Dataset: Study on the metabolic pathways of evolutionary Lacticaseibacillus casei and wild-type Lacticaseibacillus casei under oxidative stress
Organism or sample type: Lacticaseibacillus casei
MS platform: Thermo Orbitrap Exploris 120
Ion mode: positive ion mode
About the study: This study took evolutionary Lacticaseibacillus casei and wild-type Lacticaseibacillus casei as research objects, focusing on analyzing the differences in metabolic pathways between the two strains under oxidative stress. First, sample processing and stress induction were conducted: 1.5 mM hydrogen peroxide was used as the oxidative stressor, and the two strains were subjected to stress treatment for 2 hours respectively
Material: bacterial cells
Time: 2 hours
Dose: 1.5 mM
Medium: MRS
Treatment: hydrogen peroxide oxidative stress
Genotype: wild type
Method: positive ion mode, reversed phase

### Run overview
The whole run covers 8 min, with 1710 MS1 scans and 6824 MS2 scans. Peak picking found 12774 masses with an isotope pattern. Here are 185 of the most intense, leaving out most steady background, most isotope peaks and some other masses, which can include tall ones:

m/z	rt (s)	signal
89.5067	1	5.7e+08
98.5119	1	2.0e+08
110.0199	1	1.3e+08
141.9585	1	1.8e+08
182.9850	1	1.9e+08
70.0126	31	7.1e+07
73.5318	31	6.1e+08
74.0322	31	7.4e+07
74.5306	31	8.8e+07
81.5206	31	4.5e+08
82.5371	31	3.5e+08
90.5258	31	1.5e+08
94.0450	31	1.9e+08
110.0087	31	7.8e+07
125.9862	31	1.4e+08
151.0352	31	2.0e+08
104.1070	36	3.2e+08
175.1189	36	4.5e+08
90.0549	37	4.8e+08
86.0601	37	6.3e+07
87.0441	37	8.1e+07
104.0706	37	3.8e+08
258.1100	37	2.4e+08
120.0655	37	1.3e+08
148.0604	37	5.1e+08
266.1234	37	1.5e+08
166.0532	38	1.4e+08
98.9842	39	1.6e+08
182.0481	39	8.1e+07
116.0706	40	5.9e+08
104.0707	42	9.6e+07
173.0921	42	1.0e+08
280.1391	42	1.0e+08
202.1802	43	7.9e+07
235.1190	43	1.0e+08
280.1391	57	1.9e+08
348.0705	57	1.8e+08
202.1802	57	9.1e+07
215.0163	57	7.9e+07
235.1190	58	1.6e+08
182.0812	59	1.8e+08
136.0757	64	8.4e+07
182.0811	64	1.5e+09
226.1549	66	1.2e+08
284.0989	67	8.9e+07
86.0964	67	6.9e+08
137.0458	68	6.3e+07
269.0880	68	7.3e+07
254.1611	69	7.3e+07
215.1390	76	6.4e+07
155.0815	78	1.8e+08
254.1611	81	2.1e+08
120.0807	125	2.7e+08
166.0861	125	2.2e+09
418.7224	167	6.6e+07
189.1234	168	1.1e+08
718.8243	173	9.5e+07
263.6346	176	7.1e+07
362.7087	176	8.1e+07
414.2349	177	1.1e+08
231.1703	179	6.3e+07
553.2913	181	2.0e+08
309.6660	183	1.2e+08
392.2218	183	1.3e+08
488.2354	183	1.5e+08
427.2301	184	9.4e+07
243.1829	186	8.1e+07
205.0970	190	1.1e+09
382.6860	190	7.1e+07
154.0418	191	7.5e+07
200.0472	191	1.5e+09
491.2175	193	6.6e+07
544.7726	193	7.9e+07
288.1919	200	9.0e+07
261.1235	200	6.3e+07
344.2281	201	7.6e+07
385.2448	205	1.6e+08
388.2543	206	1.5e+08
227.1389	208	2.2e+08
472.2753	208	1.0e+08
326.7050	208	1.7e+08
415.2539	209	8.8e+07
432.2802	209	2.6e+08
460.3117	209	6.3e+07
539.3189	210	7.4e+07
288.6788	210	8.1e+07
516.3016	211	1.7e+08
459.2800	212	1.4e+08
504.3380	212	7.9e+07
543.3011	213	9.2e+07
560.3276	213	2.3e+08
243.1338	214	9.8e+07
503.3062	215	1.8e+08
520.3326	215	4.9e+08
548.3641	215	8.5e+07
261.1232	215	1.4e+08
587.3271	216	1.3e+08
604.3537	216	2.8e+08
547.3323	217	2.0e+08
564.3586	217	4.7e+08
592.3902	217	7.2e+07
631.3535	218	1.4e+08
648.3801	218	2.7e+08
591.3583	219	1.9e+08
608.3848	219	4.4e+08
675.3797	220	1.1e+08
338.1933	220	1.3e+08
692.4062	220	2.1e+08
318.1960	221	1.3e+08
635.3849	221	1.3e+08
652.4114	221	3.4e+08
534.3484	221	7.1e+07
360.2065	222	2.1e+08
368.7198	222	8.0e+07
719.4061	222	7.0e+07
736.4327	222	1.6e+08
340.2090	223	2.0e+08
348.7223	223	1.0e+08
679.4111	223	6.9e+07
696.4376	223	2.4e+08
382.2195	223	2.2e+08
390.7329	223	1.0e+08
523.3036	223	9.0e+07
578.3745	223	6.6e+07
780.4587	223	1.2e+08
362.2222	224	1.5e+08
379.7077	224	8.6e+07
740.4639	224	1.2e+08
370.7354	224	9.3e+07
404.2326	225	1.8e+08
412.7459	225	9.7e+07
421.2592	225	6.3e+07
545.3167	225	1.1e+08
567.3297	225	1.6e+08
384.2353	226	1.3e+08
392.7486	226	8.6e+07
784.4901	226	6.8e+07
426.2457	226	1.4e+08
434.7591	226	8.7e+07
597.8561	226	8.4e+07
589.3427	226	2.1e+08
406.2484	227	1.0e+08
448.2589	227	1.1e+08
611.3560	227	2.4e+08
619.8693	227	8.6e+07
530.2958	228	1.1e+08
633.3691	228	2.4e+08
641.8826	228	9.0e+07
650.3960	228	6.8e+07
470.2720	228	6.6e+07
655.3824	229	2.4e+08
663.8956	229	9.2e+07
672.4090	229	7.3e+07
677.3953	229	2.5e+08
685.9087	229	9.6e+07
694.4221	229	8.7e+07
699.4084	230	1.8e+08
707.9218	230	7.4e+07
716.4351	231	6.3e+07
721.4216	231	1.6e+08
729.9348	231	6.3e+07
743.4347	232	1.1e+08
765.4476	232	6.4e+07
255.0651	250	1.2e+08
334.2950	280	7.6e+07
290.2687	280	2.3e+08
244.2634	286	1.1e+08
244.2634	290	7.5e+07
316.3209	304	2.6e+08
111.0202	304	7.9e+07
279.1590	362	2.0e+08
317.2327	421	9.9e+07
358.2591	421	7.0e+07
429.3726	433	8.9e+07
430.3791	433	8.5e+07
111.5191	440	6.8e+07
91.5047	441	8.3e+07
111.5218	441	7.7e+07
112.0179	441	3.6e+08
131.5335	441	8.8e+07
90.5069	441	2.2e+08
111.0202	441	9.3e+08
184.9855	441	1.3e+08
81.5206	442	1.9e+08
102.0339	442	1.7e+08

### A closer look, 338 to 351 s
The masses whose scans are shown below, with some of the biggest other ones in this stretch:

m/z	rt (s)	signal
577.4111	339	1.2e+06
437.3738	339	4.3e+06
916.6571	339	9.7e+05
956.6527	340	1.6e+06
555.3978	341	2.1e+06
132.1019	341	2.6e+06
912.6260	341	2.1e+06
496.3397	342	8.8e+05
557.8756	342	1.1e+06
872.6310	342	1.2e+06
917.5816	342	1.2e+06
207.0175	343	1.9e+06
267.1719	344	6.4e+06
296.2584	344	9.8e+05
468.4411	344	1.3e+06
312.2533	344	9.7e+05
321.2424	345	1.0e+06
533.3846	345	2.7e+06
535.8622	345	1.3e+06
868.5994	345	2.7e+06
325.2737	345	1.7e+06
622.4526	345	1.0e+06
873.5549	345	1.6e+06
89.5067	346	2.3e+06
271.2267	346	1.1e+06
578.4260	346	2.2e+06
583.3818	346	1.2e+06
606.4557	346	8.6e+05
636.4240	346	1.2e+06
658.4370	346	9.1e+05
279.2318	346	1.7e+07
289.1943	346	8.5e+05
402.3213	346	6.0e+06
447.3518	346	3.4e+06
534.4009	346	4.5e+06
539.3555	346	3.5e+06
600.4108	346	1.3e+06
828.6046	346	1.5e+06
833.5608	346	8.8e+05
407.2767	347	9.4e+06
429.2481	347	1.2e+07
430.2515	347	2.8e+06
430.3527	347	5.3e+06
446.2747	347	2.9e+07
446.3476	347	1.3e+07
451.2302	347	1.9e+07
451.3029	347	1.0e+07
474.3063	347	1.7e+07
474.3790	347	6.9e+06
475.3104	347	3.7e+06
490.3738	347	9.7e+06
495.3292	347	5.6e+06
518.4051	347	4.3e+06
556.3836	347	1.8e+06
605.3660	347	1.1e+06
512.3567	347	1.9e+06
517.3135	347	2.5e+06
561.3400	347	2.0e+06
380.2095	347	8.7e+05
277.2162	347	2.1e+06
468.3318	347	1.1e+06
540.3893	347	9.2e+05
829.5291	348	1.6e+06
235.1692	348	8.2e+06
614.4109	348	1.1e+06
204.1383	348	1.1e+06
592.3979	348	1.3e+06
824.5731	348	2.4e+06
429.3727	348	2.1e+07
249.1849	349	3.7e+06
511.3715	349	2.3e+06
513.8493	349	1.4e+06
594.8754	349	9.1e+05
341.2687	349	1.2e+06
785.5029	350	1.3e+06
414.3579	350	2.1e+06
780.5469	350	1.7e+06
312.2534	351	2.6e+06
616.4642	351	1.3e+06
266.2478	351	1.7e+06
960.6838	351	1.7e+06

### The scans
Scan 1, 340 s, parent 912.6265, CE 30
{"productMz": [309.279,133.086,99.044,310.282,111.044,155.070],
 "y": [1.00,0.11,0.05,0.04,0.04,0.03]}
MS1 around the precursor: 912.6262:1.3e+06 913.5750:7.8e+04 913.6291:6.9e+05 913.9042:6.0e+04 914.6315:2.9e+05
Ion C46H90NO16+, likely [M+NH4]+ of C46H86O16; structure open.
Assigned peaks:
  m/z 99.044 C5H7O2+
  m/z 133.086 C6H13O3+
  m/z 309.279 C20H37O2+
Ranked candidates for C46H86O16 [M+NH4]+:
  CCCCCCCCC=CCCCCCCCC(=O)OCCOCCOCCOCCOCCOCCOCCOCCOCCOCCOCCOC(=O)CCCCC(=O)O (in silico) (0.16)
  none of these (0.84)

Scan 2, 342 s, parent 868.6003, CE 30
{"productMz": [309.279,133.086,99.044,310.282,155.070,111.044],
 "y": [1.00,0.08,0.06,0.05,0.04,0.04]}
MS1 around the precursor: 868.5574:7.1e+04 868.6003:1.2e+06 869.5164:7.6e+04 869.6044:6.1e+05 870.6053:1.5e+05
Ion C44H86NO15+, likely [M+NH4]+ of C44H82O15; structure open.
Assigned peaks:
  m/z 99.044 C5H7O2+
  m/z 133.086 C6H13O3+
  m/z 155.070 C8H11O3+
  m/z 309.279 C20H37O2+
Ranked candidates for C44H82O15 [M+NH4]+:
  CCCCCCCCC=CCCCCCCCC(=O)OCCOCCOCCOCCOCCOCCOCCOCCOCCOCCOC(=O)CCCCC(=O)O (in silico) (0.17)
  none of these (0.83)

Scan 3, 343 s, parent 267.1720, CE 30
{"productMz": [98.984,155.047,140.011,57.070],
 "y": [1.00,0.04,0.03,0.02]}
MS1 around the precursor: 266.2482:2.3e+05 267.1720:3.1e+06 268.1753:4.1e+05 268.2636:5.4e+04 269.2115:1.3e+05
[M+H]+ of C12H27O4P, probably Tributyl phosphate, CCCCOP(=O)(OCCCC)OCCCC. Likely class: Organic phosphoric acids and derivatives.
Assigned peaks:
  m/z 98.984 H4O4P+
Ranked candidates for C12H27O4P [M+H]+:
  Tributyl phosphate, CCCCOP(=O)(OCCCC)OCCCC (0.75)
  Triisobutyl phosphate, CC(C)COP(=O)(OCC(C)C)OCC(C)C (0.06)
  none of these (0.19)

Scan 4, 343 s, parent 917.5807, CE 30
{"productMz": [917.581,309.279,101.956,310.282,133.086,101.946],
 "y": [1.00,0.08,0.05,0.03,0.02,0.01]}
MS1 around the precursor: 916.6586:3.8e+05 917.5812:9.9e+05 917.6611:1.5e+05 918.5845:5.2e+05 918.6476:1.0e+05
Elutes with scan 1, and the two masses fit one molecule, C46H86O16, as [M+NH4]+ there and [M+Na]+ here. The ion is then C46H86NaO16+.
Assigned peaks:
  m/z 133.086 C6H13O3+
  m/z 309.279 C20H37O2+
  m/z 917.581 C46H86NaO16+ precursor

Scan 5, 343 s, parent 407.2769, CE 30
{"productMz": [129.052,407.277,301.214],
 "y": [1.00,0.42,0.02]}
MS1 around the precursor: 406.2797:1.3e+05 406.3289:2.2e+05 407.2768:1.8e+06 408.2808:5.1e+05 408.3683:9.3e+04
Ion C22H40NaO5+, likely [M+Na]+ of C22H40O5; structure open.
Assigned peaks:
  m/z 129.052 C4H10NaO3+
  m/z 407.277 C22H40NaO5+ precursor

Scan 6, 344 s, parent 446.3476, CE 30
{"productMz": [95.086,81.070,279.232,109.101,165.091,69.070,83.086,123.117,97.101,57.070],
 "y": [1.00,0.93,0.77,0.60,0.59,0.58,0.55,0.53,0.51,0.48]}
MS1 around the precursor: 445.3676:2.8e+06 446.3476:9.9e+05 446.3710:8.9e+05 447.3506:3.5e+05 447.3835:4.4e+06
Best ion formula, uncertain: C24H48NO6+. The call may need more than this one scan.
Assigned peaks:
  m/z 57.070 C4H9+
  m/z 69.070 C5H9+
  m/z 81.070 C6H9+
  m/z 83.086 C6H11+
  m/z 95.086 C7H11+
  m/z 97.101 C7H13+
  m/z 109.101 C8H13+
  m/z 123.117 C9H15+
  m/z 165.091 C10H13O2+

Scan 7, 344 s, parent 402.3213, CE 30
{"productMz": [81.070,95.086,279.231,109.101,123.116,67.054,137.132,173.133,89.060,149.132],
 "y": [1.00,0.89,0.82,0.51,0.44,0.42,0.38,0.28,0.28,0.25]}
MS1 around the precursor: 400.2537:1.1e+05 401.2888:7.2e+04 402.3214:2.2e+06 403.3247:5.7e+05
Comes out with scan 5, and together they fit one molecule, C22H40O5, as [M+Na]+ there and [M+NH4]+ here. That would make the ion C22H44NO5+.
Assigned peaks:
  m/z 67.054 C5H7+
  m/z 81.070 C6H9+
  m/z 95.086 C7H11+
  m/z 109.101 C8H13+
  m/z 123.116 C9H15+
  m/z 137.132 C10H17+
  m/z 149.132 C11H17+
  m/z 173.133 C13H17+

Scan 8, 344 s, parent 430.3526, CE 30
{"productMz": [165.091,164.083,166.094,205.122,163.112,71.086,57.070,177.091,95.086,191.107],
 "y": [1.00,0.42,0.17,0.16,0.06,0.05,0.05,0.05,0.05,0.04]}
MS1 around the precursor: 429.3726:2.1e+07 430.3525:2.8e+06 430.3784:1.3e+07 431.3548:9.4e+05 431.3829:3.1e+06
Best ion formula, uncertain: C24H48NO5+. The call may need more than this one scan. The spectrum may be mixed.
Assigned peaks:
  m/z 57.070 C4H9+
  m/z 71.086 C5H11+
  m/z 95.086 C7H11+
  m/z 163.112 C11H15O+
  m/z 164.083 C10H12O2+•
  m/z 165.091 C10H13O2+
  m/z 177.091 C11H13O2+
  m/z 191.107 C12H15O2+
  m/z 205.122 C13H17O2+

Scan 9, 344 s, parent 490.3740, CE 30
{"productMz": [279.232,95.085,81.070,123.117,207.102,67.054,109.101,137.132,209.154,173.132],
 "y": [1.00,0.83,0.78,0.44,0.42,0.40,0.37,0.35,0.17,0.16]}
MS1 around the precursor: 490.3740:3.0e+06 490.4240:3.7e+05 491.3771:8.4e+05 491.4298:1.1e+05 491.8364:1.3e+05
Ion C26H52NO7+, likely [M+NH4]+ of C26H48O7; structure open. The call may need more than this one scan.
Assigned peaks:
  m/z 67.054 C5H7+
  m/z 81.070 C6H9+
  m/z 95.085 C7H11+
  m/z 109.101 C8H13+
  m/z 123.117 C9H15+
  m/z 137.132 C10H17+
  m/z 173.132 C13H17+
  m/z 207.102 C12H15O3+
  m/z 209.154 C13H21O2+

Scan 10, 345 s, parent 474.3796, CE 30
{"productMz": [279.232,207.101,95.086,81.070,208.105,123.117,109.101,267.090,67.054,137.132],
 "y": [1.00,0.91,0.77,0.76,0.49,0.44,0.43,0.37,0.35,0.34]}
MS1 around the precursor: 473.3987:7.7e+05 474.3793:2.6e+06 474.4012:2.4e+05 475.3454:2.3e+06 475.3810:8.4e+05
Fragments with one fitting formula: 137.132 C10H17+, 123.117 C9H15+, 109.101 C8H13+, 95.086 C7H11+, 81.070 C6H9+, 67.054 C5H7+. Formula candidates: C26H52NO6+, score 0.32. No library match.

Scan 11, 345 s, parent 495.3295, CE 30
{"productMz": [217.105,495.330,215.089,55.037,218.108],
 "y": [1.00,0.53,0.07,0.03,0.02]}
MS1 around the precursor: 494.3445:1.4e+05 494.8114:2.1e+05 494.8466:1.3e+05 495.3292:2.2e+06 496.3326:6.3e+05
Elutes with scan 9, and the two masses fit one molecule, C26H48O7, as [M+NH4]+ there and [M+Na]+ here. From this scan alone: Best ion formula, uncertain: C24H43N6O5+. The call may need more than this one scan.
Assigned peaks:
  m/z 215.089 C6H11N6O3+
  m/z 217.105 C6H13N6O3+
  m/z 495.330 C24H43N6O5+ precursor

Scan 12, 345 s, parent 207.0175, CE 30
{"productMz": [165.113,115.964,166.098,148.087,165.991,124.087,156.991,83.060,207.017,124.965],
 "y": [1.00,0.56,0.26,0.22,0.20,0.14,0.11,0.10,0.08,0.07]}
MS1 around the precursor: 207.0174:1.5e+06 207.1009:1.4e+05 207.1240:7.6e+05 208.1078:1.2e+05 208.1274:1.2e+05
Fragments with one fitting formula: 83.060 C4H7N2+. No formula scored well. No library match.

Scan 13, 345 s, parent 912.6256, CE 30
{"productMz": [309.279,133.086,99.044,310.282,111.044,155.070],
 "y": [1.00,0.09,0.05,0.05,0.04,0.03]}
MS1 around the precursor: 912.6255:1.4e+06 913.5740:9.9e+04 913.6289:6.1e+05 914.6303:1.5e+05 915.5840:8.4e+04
Ion C46H90NO16+, likely [M+NH4]+ of C46H86O16; structure open.
Assigned peaks:
  m/z 99.044 C5H7O2+
  m/z 133.086 C6H13O3+
  m/z 309.279 C20H37O2+
Ranked candidates for C46H86O16 [M+NH4]+:
  CCCCCCCCC=CCCCCCCCC(=O)OCCOCCOCCOCCOCCOCCOCCOCCOCCOCCOCCOC(=O)CCCCC(=O)O (in silico) (0.16)
  none of these (0.84)

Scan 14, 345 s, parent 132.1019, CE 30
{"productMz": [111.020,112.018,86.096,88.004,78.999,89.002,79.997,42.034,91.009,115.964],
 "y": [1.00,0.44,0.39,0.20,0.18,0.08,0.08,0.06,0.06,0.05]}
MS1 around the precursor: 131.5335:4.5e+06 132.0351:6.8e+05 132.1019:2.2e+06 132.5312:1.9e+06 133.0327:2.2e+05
The ion is C6H14NO2+. Much of the strong signal is not assigned to this ion. The spectrum may be mixed.

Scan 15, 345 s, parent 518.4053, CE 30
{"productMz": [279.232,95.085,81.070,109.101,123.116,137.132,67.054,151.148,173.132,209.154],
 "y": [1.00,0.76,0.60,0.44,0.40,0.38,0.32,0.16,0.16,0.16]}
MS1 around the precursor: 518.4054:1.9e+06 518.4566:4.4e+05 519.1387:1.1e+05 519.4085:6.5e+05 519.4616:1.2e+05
Formula candidates: C28H56NO7+, score 0.85. Under C28H56NO7+: assigned product ions: 279.232 C18H31O2+, 209.154 C13H21O2+, 173.132 C13H17+, 151.148 C11H19+, 137.132 C10H17+, 123.116 C9H15+, 109.101 C8H13+, 95.085 C7H11+, 81.070 C6H9+, 67.054 C5H7+. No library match.

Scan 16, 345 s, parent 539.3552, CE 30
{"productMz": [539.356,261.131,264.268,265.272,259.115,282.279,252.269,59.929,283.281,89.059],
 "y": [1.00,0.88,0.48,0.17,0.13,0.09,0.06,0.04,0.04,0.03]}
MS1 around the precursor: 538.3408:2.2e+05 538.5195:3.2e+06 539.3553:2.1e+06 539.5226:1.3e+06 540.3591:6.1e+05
No formula scored well. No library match.

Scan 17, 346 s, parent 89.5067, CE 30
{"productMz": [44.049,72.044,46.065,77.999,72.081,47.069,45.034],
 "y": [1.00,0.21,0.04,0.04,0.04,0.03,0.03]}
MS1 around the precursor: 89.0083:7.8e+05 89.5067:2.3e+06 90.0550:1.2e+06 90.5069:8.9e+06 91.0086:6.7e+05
No formula scored well. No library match. The spectrum may be mixed.

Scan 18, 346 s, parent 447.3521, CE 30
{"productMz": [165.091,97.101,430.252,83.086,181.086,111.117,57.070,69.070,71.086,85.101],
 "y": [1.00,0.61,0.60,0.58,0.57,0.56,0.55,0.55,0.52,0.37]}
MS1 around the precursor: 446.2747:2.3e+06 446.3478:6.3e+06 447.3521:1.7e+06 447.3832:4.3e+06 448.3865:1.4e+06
Fragments with one fitting formula: 165.091 C10H13O2+, 111.117 C8H15+, 97.101 C7H13+, 85.101 C6H13+, 83.086 C6H11+, 71.086 C5H11+, 69.070 C5H9+, 57.070 C4H9+. No formula scored well. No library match. The spectrum may be mixed.

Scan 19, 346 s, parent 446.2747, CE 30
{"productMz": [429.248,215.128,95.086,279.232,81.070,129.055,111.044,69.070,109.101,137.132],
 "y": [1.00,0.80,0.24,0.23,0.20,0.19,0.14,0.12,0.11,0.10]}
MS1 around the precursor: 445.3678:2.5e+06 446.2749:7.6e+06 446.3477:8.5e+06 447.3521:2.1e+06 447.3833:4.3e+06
The ion is C22H40NO8+.
Assigned peaks:
  m/z 69.070 C5H9+
  m/z 81.070 C6H9+
  m/z 95.086 C7H11+
  m/z 109.101 C8H13+
  m/z 111.044 C6H7O2+
  m/z 129.055 C6H9O3+
  m/z 137.132 C10H17+
  m/z 215.128 C11H19O4+
  m/z 279.232 C18H31O2+
  m/z 429.248 C22H37O8+ loss of NH3

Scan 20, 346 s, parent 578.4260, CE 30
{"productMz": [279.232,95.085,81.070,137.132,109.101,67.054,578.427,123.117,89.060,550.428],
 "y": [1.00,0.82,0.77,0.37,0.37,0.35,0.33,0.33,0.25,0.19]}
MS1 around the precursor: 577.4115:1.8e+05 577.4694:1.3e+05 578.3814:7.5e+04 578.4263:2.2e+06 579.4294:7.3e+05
Formula candidates: C30H60NO9+, score 0.88. Under C30H60NO9+: assigned product ions: 279.232 C18H31O2+, 137.132 C10H17+, 123.117 C9H15+, 109.101 C8H13+, 95.085 C7H11+, 89.060 C4H9O2+, 81.070 C6H9+, 67.054 C5H7+. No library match.

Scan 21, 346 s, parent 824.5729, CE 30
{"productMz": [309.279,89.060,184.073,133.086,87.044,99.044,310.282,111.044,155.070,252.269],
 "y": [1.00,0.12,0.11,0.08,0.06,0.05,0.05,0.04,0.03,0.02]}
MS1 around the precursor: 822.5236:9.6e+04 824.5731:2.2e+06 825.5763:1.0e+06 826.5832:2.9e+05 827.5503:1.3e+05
Best ion formula, uncertain: C42H82NO14+.
Assigned peaks:
  m/z 87.044 C4H7O2+
  m/z 89.060 C4H9O2+
  m/z 99.044 C5H7O2+
  m/z 133.086 C6H13O3+
  m/z 309.279 C20H37O2+

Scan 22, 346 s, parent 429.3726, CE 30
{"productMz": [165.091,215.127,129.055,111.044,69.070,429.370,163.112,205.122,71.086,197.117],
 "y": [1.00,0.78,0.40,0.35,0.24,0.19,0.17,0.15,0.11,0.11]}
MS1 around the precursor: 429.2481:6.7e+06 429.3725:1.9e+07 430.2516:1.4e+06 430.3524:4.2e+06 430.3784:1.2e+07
Best ion formula, uncertain: C29H49O2+.
Assigned peaks:
  m/z 69.070 C5H9+
  m/z 71.086 C5H11+
  m/z 111.044 C6H7O2+
  m/z 163.112 C11H15O+
  m/z 165.091 C10H13O2+
  m/z 205.122 C13H17O2+
  m/z 429.370 C29H49O2+ precursor

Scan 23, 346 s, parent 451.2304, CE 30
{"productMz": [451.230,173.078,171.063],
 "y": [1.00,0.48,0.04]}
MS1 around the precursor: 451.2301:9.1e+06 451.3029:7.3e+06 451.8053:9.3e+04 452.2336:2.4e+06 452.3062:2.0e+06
Elutes with scan 19, and together they fit one molecule, C22H36O8, as [M+NH4]+ there and [M+Na]+ here. Tentatively CC1(C)COC(=O)CCCCC(=O)OCC(C)(C)COC(=O)CCCCC(=O)OC1 (C22H36O8, [M+Na]+). This ion alone may not settle the call.
Assigned peaks:
  m/z 171.063 C6H12NaO4+
  m/z 173.078 C6H14NaO4+
  m/z 451.230 C22H36NaO8+ precursor

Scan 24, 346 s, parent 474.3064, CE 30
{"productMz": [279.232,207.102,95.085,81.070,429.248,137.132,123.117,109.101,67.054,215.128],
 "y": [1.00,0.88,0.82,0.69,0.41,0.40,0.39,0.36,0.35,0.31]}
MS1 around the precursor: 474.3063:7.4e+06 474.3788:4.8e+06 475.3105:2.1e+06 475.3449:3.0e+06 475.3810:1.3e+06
Mass differences fit C2H7N to 429.248. Formula candidates: C24H44NO8+, score 0.86. Under C24H44NO8+: fragments: 429.248 C22H37O8+, 279.232 C18H31O2+, 215.128 C11H19O4+, 207.102 C12H15O3+, 137.132 C10H17+, 123.117 C9H15+, 109.101 C8H13+, 95.085 C7H11+, 81.070 C6H9+, 67.054 C5H7+. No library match.

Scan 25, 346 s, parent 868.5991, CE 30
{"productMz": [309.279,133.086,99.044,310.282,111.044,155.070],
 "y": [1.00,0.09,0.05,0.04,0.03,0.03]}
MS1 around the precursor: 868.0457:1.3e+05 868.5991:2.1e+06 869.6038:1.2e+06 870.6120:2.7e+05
Ion C44H86NO15+, likely [M+NH4]+ of C44H82O15; structure open.
Assigned peaks:
  m/z 99.044 C5H7O2+
  m/z 133.086 C6H13O3+
  m/z 309.279 C20H37O2+
Ranked candidates for C44H82O15 [M+NH4]+:
  CCCCCCCCC=CCCCCCCCC(=O)OCCOCCOCCOCCOCCOCCOCCOCCOCCOCCOC(=O)CCCCC(=O)O (in silico) (0.17)
  none of these (0.83)

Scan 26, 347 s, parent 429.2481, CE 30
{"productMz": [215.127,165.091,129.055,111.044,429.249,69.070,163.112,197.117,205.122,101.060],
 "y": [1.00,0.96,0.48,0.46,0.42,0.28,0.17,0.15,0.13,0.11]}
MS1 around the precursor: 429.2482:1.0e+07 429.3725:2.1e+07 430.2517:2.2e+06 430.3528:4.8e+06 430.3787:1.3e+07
Comes out with scan 23, and together they fit one molecule, C22H36O8, as [M+Na]+ there and [M+H]+ here. So this ion is probably C22H37O8+.
Assigned peaks:
  m/z 69.070 C5H9+
  m/z 101.060 C5H9O2+
  m/z 111.044 C6H7O2+
  m/z 129.055 C6H9O3+
  m/z 163.112 C11H15O+
  m/z 165.091 C10H13O2+
  m/z 197.117 C11H17O3+
  m/z 205.122 C13H17O2+
  m/z 215.127 C11H19O4+
  m/z 429.249 C22H37O8+ precursor

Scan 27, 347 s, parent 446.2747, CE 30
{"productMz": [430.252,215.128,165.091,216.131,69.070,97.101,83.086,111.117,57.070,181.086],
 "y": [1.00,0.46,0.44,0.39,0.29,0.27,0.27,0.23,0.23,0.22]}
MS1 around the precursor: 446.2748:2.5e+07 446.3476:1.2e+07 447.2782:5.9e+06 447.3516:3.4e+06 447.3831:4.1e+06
Elutes with scan 23, and the two masses fit one molecule, C22H36O8, as [M+Na]+ there and [M+NH4]+ here. So this ion is probably C22H40NO8+.
Assigned peaks:
  m/z 57.070 C4H9+
  m/z 69.070 C5H9+
  m/z 83.086 C6H11+
  m/z 97.101 C7H13+
  m/z 111.117 C8H15+
  m/z 165.091 C10H13O2+
  m/z 181.086 C10H13O3+
  m/z 215.128 C11H19O4+

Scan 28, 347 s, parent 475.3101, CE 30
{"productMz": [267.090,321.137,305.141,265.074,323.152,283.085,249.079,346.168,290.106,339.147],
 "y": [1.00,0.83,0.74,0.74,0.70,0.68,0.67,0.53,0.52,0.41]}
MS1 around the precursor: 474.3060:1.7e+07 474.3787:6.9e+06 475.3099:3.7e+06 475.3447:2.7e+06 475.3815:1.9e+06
No formula scored well. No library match. The spectrum may be mixed.

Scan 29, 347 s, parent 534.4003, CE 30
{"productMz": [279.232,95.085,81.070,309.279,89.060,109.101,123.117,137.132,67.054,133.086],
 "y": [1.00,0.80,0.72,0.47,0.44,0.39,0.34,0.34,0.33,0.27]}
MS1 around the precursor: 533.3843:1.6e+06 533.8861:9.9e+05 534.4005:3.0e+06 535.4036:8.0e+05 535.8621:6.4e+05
Precursor ion composition C28H56NO8+; no structure assigned.
Assigned peaks:
  m/z 67.054 C5H7+
  m/z 81.070 C6H9+
  m/z 95.085 C7H11+
  m/z 109.101 C8H13+
  m/z 123.117 C9H15+
  m/z 137.132 C10H17+
  m/z 279.232 C18H31O2+
  m/z 309.279 C20H37O2+

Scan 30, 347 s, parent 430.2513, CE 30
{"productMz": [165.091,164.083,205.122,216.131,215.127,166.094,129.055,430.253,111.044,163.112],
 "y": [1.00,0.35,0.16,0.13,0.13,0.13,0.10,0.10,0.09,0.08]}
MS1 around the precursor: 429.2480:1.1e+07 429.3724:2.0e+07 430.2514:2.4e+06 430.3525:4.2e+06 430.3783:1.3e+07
Best ion formula, uncertain: C22H37O8+. What was isolated is the M+1 isotope of that ion. The spectrum may be mixed.

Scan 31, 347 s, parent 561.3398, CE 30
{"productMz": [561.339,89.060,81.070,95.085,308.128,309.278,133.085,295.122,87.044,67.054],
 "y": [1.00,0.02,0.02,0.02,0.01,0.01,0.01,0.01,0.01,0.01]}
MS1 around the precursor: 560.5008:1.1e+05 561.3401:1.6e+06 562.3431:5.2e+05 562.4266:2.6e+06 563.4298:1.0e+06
Elutes with scan 29, and together they fit one molecule, C28H52O8, as [M+NH4]+ there and [M+2Na-H]+ here. Going by this scan only: Fragments with one fitting formula: 95.085 C7H11+, 89.060 C4H9O2+, 87.044 C4H7O2+, 81.070 C6H9+, 67.054 C5H7+. No formula scored well. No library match.

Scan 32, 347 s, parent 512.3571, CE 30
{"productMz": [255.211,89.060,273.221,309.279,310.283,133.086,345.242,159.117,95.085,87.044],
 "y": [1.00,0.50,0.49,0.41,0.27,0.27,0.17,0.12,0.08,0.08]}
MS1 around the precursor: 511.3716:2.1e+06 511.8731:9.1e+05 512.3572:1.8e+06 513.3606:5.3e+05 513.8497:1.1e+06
Mass differences fit C8H13NO5 to 309.279. Fragments with one fitting formula: 133.086 C6H13O3+, 95.085 C7H11+, 89.060 C4H9O2+, 87.044 C4H7O2+. No formula scored well. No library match.

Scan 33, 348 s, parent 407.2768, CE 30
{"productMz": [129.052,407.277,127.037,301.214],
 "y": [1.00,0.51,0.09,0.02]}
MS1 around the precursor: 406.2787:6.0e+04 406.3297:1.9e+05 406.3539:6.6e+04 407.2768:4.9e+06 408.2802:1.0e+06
Ion C22H40NaO5+, likely [M+Na]+ of C22H40O5; structure open.
Assigned peaks:
  m/z 127.037 C4H8NaO3+
  m/z 129.052 C4H10NaO3+
  m/z 407.277 C22H40NaO5+ precursor

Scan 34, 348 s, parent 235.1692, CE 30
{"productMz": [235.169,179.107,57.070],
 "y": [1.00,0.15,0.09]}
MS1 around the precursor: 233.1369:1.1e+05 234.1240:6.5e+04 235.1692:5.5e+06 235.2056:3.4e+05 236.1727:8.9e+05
[M+H]+ of C15H22O2, probably 3,5-Ditert-butyl-4-hydroxybenzaldehyde, CC(C)(C)c1cc(C=O)cc(C(C)(C)C)c1O.
Assigned peaks:
  m/z 57.070 C4H9+ from *C(C)(C)C
  m/z 179.107 C11H15O2+ from *c1cc(C=O)cc(C(C)(C)C)c1O
  m/z 235.169 C15H23O2+ precursor
Ranked candidates for C15H22O2 [M+H]+:
  3,5-Ditert-butyl-4-hydroxybenzaldehyde, CC(C)(C)c1cc(C=O)cc(C(C)(C)C)c1O (0.88)
  3,5-Di-tert-butylsalicylaldehyde, CC(C)(C)c1cc(C=O)c(O)c(C(C)(C)C)c1 (0.06)
  none of these (0.06)

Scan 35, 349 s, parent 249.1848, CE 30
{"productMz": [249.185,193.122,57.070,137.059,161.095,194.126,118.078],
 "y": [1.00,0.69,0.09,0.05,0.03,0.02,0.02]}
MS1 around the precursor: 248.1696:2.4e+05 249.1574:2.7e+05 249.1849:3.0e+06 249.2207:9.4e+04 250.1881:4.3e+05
The ion is C16H25O2+.
Assigned peaks:
  m/z 57.070 C4H9+
  m/z 137.059 C8H9O2+
  m/z 161.095 C11H13O+ loss of C5H12O
  m/z 193.122 C12H17O2+ loss of C4H8
  m/z 249.185 C16H25O2+ precursor

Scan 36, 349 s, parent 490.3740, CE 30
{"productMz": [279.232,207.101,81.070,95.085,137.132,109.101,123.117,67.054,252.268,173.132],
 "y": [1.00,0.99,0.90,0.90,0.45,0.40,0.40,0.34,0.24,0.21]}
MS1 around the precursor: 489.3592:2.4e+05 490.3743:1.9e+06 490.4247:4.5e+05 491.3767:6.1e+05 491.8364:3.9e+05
Best ion formula, uncertain: C26H52NO7+. The call may need more than this one scan.
Assigned peaks:
  m/z 67.054 C5H7+
  m/z 81.070 C6H9+
  m/z 95.085 C7H11+
  m/z 109.101 C8H13+
  m/z 123.117 C9H15+
  m/z 137.132 C10H17+
  m/z 173.132 C13H17+
  m/z 207.101 C12H15O3+
  m/z 252.268 C17H34N+

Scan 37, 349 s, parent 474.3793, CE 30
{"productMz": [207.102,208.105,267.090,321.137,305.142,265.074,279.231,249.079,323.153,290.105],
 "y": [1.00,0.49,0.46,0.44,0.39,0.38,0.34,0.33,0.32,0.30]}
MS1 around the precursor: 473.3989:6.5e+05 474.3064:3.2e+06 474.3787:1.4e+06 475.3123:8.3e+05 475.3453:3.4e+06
No formula scored well. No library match. The spectrum may be mixed.

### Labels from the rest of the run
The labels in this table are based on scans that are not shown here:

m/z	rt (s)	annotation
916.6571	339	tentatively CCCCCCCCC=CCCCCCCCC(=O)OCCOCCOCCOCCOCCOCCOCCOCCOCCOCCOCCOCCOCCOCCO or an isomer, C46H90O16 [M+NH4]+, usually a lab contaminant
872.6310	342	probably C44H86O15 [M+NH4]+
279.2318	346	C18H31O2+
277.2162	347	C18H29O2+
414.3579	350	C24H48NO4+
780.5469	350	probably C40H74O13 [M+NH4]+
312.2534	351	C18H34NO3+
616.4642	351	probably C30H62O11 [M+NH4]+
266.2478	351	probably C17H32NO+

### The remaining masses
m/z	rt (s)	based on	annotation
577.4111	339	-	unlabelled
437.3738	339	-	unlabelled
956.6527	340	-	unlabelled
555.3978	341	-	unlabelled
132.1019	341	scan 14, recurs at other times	probably C6H14NO2+ (the spectrum may be mixed) (perhaps background, or a peak's tail)
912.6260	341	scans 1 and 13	probably C46H86O16 [M+NH4]+
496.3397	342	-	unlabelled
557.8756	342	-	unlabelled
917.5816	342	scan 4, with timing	probably [M+Na]+ of the molecule that gives 912.6260 (C46H86O16)
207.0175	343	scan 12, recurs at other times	unlabelled (perhaps background, or a peak's tail)
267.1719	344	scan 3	likely Tributyl phosphate, C12H27O4P [M+H]+, usually a lab contaminant
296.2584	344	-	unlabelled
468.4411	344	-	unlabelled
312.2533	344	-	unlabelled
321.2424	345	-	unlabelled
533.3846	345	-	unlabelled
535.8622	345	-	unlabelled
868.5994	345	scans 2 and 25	probably C44H82O15 [M+NH4]+
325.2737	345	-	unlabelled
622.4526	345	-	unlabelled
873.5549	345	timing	probably [M+Na]+ of the molecule that gives 868.5994 (C44H82O15)
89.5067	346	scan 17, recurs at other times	unlabelled (perhaps background, or a peak's tail)
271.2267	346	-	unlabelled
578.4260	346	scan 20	unlabelled
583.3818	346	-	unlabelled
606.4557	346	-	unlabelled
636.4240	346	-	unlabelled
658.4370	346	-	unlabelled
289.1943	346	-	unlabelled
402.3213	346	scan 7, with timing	probably [M+NH4]+ of the molecule that gives 407.2767 (C22H40O5)
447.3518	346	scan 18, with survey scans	probably an isotope peak of 446.3476
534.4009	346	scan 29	C28H56NO8+, which with 539.3555 and 561.3400 fits [M+NH4]+ of C28H52O8
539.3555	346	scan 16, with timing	probably [M+Na]+ of the molecule that gives 534.4009 (C28H52O8)
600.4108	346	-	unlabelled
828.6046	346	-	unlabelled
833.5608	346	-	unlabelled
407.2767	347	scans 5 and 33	probably C22H40O5 [M+Na]+
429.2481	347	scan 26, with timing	probably [M+H]+ of the molecule that gives 451.2302 (C22H36O8), usually a lab contaminant
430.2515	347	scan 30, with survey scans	probably an isotope peak of 429.2481
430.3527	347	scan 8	tentatively C24H48NO5+ (the spectrum may be mixed)
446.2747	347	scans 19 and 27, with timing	probably [M+NH4]+ of the molecule that gives 451.2302 (C22H36O8), usually a lab contaminant
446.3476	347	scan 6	tentatively C24H48NO6+
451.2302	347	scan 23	tentatively CC1(C)COC(=O)CCCCC(=O)OCC(C)(C)COC(=O)CCCCC(=O)OC1, C22H36O8 [M+Na]+, usually a lab contaminant
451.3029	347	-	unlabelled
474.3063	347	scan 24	unlabelled
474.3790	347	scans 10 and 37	unlabelled
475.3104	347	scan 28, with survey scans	probably an isotope peak of 474.3063
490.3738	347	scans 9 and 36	probably C26H48O7 [M+NH4]+
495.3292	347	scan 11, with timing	tentatively C24H43N6O5+, though it may just be [M+Na]+ of the molecule that gives 490.3738 (C26H48O7)
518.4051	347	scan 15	unlabelled
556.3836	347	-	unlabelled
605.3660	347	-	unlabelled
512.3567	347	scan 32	unlabelled
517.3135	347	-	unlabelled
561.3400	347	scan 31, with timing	probably [M+2Na-H]+ of the molecule that gives 534.4009 (C28H52O8)
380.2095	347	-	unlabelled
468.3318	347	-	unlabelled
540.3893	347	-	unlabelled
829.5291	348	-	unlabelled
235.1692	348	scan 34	likely 3,5-Ditert-butyl-4-hydroxybenzaldehyde, C15H22O2 [M+H]+, usually a lab contaminant
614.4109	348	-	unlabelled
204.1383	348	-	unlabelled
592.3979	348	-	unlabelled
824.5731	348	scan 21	tentatively C42H82NO14+
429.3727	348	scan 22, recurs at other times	tentatively C29H49O2+ (perhaps background, or a peak's tail)
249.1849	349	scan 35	C16H25O2+
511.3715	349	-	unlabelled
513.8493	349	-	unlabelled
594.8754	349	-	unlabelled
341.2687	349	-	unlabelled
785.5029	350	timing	probably [M+Na]+ of the molecule that gives 780.5469 (C40H74O13)
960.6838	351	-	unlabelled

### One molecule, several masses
- At 341 s, 2 masses probably come from one molecule, C46H86O16: 912.6260 [M+NH4]+ and 917.5816 [M+Na]+.
- At 345 s, 2 masses probably come from one molecule, C44H82O15: 868.5994 [M+NH4]+ and 873.5549 [M+Na]+.
- At 346 s, 3 masses probably come from one molecule, C28H52O8: 534.4009 [M+NH4]+, 539.3555 [M+Na]+ and 561.3400 [M+2Na-H]+.
- At 347 s, 3 masses probably come from one molecule, tentatively CC1(C)COC(=O)CCCCC(=O)OCC(C)(C)COC(=O)CCCCC(=O)OC1 (C22H36O8), usually a lab contaminant: 451.2302 [M+Na]+, 429.2481 [M+H]+ and 446.2747 [M+NH4]+.
- At 347 s, 2 masses probably come from one molecule, C22H40O5: 407.2767 [M+Na]+ and 402.3213 [M+NH4]+.
- At 350 s, 2 masses probably come from one molecule, C40H74O13: 780.5469 [M+NH4]+ and 785.5029 [M+Na]+.